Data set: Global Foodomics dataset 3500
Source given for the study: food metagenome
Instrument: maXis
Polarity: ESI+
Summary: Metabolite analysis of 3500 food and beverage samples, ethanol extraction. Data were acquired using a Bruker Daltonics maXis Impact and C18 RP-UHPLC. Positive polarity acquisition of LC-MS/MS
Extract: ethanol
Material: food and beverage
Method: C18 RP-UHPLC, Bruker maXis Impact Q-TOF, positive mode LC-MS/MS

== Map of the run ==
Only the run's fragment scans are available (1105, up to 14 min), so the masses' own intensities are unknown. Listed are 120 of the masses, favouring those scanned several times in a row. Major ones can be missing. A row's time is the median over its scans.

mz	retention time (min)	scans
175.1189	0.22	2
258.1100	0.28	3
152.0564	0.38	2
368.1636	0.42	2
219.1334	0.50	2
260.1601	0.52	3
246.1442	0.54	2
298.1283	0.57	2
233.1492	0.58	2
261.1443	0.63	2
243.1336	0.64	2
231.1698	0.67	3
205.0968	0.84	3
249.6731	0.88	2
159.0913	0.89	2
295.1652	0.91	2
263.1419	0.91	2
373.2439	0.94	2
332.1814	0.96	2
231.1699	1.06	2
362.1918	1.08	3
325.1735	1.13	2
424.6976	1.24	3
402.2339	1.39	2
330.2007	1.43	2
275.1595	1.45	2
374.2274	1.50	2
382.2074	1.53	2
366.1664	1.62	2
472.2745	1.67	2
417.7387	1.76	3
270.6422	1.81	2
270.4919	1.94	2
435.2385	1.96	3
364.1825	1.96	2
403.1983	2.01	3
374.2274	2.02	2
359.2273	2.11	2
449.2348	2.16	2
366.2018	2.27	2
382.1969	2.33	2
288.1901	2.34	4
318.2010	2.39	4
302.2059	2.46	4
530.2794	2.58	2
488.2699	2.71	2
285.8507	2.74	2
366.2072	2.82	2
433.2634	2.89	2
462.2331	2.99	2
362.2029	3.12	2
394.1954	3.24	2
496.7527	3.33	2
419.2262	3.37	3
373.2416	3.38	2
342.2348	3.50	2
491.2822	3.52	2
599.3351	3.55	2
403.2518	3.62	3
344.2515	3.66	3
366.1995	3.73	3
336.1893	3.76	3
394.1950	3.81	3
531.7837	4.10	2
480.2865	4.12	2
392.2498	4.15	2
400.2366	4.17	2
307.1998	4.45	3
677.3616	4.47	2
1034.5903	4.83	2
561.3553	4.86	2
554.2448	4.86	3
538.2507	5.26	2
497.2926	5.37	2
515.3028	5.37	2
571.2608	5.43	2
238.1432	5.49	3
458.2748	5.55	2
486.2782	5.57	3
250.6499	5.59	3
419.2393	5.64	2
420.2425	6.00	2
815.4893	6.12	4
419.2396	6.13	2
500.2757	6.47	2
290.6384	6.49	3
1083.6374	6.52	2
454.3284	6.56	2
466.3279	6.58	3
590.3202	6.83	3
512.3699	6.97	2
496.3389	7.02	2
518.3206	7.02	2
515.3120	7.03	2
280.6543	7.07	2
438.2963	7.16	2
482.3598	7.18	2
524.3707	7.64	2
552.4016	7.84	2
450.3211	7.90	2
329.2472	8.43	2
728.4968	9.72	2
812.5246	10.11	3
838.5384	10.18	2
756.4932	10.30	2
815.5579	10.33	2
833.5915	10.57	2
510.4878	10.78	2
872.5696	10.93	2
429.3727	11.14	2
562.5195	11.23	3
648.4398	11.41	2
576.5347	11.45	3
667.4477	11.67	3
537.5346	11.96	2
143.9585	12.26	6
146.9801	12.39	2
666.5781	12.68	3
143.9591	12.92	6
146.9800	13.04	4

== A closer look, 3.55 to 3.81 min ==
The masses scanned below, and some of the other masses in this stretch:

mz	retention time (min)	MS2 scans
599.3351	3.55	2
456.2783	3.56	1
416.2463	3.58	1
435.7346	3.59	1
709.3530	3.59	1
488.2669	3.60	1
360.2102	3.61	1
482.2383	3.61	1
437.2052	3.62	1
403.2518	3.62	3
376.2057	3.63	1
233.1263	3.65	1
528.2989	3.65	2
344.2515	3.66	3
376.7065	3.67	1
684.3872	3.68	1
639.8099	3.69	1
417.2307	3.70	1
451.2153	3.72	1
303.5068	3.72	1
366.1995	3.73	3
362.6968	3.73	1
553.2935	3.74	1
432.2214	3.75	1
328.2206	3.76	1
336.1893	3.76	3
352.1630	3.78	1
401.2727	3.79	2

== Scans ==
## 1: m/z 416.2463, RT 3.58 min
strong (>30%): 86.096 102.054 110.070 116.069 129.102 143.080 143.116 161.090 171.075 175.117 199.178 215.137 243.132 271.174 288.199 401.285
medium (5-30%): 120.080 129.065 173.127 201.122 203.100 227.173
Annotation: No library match. No confident formula. By mass alone: 129.065 C5H9N2O2+, 110.070 C5H8N3+, 102.054 C4H8NO2+, 86.096 C5H12N+.

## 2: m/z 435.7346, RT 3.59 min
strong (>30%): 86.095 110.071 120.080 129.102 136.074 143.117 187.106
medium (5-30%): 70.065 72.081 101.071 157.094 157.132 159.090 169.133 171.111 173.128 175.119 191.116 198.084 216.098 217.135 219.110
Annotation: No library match. No confident formula. By mass alone: 143.117 C7H15N2O+, 110.071 C5H8N3+, 101.071 C4H9N2O+, 86.095 C5H12N+, 70.065 C4H8N+.

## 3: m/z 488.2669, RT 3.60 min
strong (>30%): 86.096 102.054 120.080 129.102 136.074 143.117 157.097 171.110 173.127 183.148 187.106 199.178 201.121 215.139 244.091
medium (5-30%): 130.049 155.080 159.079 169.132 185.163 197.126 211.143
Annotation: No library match. No confident formula. By mass alone: 157.097 C7H13N2O2+, 102.054 C4H8NO2+, 86.096 C5H12N+.

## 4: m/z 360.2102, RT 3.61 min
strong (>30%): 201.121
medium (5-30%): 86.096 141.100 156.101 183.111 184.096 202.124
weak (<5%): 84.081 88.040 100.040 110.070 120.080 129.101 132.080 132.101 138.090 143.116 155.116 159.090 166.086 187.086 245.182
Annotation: Tentative composition C16H30N3O6+. A better scan would help confirm this.

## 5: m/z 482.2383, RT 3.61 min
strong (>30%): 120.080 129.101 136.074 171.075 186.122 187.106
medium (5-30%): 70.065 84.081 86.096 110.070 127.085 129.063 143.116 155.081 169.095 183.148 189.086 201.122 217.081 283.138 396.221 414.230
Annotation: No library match. No confident formula. By mass alone: 171.075 C7H11N2O3+, 110.070 C5H8N3+, 86.096 C5H12N+, 84.081 C5H10N+, 70.065 C4H8N+.

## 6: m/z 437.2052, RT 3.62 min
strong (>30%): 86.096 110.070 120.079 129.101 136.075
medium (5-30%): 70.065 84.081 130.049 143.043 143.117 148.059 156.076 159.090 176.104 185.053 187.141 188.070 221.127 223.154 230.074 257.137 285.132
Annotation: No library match. No confident formula. By mass alone: 156.076 C6H10N3O2+, 130.049 C5H8NO3+, 86.096 C5H12N+, 84.081 C5H10N+, 70.065 C4H8N+.

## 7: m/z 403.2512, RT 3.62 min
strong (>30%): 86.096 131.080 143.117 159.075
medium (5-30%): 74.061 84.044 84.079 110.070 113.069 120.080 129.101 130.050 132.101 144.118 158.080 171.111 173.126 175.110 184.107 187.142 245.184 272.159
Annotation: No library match. No confident formula. By mass alone: 159.075 C6H11N2O3+, 131.080 C5H11N2O2+, 86.096 C5H12N+, 84.044 C4H6NO+, 74.061 C3H8NO+.

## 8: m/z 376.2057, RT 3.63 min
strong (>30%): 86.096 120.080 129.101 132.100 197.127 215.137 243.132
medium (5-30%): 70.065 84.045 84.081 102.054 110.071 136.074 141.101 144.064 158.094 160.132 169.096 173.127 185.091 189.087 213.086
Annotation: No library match. No confident formula. Losses from the precursor: C8H13NO5 to 173.127. By mass alone: 110.071 C5H8N3+, 102.054 C4H8NO2+, 86.096 C5H12N+, 84.081 C5H10N+, 70.065 C4H8N+.

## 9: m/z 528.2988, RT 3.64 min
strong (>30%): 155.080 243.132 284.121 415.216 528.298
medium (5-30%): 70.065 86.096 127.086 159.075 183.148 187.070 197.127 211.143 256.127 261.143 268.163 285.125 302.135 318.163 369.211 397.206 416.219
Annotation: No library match. No confident formula. By mass alone: 86.096 C5H12N+, 70.065 C4H8N+.

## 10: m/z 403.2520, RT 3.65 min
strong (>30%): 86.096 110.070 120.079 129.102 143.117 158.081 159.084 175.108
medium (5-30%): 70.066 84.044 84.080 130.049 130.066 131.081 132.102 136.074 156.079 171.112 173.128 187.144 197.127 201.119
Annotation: Tentative composition C18H35N4O6+. A better scan would help confirm this. (p = 0.73)

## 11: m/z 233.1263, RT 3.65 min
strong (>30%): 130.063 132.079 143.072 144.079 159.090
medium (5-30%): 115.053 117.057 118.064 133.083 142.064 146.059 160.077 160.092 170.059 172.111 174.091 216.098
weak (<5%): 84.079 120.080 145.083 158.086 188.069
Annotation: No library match. No confident formula. Losses from the precursor: C3H9NO2 to 142.064. By mass alone: 142.064 C10H8N+, 118.064 C8H8N+, 115.053 C9H7+.

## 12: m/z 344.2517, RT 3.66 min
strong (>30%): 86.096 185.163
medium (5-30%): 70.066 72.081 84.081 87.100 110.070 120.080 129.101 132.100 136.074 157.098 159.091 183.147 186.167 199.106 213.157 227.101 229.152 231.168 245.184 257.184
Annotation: Ion C17H34N3O4+, likely [M+H]+ of C17H33N3O4; structure open. A better scan would help confirm this. (p = 0.85)

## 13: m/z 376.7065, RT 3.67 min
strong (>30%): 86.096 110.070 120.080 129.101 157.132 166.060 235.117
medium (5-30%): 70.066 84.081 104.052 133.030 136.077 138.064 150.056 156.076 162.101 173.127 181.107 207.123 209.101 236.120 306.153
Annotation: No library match. No confident formula. By mass alone: 162.101 C9H12N3+, 156.076 C6H10N3O2+, 110.070 C5H8N3+, 86.096 C5H12N+, 70.066 C4H8N+.

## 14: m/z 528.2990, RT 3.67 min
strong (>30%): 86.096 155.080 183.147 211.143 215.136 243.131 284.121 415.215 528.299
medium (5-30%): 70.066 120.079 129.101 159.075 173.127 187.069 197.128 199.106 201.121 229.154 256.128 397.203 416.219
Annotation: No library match. No confident formula. By mass alone: 86.096 C5H12N+, 70.066 C4H8N+.

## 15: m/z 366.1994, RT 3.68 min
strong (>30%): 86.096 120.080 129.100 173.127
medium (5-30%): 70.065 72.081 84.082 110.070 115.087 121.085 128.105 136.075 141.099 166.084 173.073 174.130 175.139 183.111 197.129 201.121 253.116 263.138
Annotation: Ion formula C18H28N3O5+; adduct and structure open. (p = 0.90) Likely class: Polypeptides. A better scan would help confirm this.

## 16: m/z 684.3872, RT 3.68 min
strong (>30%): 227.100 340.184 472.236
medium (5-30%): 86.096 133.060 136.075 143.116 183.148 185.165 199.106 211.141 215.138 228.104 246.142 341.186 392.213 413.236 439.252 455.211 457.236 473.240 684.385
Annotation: Ion C31H54N7O10+, likely [M+H]+ of C31H53N7O10; structure open. (p = 0.97) Likely class: Carboxylic acids and derivatives.

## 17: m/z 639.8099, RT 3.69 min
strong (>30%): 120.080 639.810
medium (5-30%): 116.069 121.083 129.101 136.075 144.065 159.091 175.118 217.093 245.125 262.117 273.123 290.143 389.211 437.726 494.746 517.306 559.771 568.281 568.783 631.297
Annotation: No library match. No confident formula. By mass alone: 159.091 C10H11N2+, 144.065 C6H10NO3+, 116.069 C5H10NO2+.

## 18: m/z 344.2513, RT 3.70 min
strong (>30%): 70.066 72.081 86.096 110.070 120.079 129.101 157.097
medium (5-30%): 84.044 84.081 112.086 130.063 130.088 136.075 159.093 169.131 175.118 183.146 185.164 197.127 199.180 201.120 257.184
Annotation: Assigned product ions: 157.097 C7H13N2O2+, 86.096 C5H12N+, 72.081 C4H10N+. Ion C17H34N3O4+, likely [M+H]+ of C17H33N3O4; structure open. (p = 0.93)

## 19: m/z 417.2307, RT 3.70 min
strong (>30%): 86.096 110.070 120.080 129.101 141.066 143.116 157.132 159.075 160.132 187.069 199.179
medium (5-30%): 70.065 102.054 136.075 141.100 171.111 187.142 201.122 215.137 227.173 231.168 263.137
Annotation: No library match. No confident formula. By mass alone: 159.075 C6H11N2O3+, 141.066 C6H9N2O2+, 110.070 C5H8N3+, 102.054 C4H8NO2+, 86.096 C5H12N+.

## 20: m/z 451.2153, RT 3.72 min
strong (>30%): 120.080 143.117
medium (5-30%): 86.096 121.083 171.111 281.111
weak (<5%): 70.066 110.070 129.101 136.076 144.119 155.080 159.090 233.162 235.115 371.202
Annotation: Assigned ions: 281.111 C13H17N2O5+, 143.117 C7H15N2O+, 86.096 C5H12N+. Ion C21H31N4O7+, likely [M+H]+ of C21H30N4O7; structure open. (p = 0.96) Likely class: Polypeptides.

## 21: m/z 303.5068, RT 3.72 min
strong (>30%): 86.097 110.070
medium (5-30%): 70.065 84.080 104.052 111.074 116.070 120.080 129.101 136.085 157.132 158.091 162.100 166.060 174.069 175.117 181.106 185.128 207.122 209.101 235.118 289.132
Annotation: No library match. No confident formula. By mass alone: 86.097 C5H12N+, 84.080 C5H10N+, 70.065 C4H8N+.

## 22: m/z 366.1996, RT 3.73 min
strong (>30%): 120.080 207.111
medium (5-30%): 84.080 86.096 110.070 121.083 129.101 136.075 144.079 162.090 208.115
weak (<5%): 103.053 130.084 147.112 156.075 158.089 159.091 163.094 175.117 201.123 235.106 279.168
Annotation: Tentative composition C18H28N3O5+. A better scan would help confirm this.

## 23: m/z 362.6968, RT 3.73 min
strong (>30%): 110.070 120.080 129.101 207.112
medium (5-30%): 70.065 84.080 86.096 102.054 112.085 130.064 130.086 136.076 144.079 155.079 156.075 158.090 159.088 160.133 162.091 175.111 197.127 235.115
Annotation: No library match. No confident formula. By mass alone: 136.076 C8H10NO+, 110.070 C5H8N3+, 86.096 C5H12N+, 84.080 C5H10N+, 70.065 C4H8N+.

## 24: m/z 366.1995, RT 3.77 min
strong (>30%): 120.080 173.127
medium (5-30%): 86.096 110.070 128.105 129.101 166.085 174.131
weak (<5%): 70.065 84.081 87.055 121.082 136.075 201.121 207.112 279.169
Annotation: Assigned product ions: 173.127 C8H17N2O2+, 166.085 C9H12NO2+, 86.096 C5H12N+. [M+H]+ of C18H27N3O5; a weak lead is Ser-Leu-Phe, CC(C)CC(NC(=O)C(N)CO)C(=O)NC(Cc1ccccc1)C(=O)O or something close to it. (p = 0.53). Likely class: Polypeptides.
Possible structures for C18H27N3O5 [M+H]+ (probability): Ser-Leu-Phe, CC(C)CC(NC(=O)C(N)CO)C(=O)NC(Cc1ccccc1)C(=O)O 0.26; Ser-Ile-Phe, CCC(C)C(NC(=O)C(N)CO)C(=O)NC(Cc1ccccc1)C(=O)O 0.07; something else 0.67

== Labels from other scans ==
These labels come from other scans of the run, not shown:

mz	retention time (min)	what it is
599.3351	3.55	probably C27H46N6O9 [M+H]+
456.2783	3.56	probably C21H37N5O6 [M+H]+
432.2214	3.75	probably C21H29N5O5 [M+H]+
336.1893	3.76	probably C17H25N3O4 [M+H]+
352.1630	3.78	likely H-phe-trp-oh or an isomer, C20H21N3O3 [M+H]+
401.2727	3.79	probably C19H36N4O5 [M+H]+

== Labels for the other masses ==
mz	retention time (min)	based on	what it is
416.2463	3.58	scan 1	unassigned
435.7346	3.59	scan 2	unassigned
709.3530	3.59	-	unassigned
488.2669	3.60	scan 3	unassigned
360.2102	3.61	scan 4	tentatively C16H30N3O6+
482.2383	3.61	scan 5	unassigned
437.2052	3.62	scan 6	unassigned
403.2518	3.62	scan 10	tentatively C18H35N4O6+
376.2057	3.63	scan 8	unassigned
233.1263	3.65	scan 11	unassigned
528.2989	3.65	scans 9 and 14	unassigned
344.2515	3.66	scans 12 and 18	probably C17H33N3O4 [M+H]+
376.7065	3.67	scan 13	unassigned
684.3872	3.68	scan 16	probably C31H53N7O10 [M+H]+
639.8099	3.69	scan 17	unassigned
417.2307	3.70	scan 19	unassigned
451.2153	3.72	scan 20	probably C21H30N4O7 [M+H]+
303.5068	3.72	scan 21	unassigned
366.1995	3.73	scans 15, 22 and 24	tentatively Ser-Leu-Phe or an isomer, C18H27N3O5 [M+H]+
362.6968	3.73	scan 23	unassigned
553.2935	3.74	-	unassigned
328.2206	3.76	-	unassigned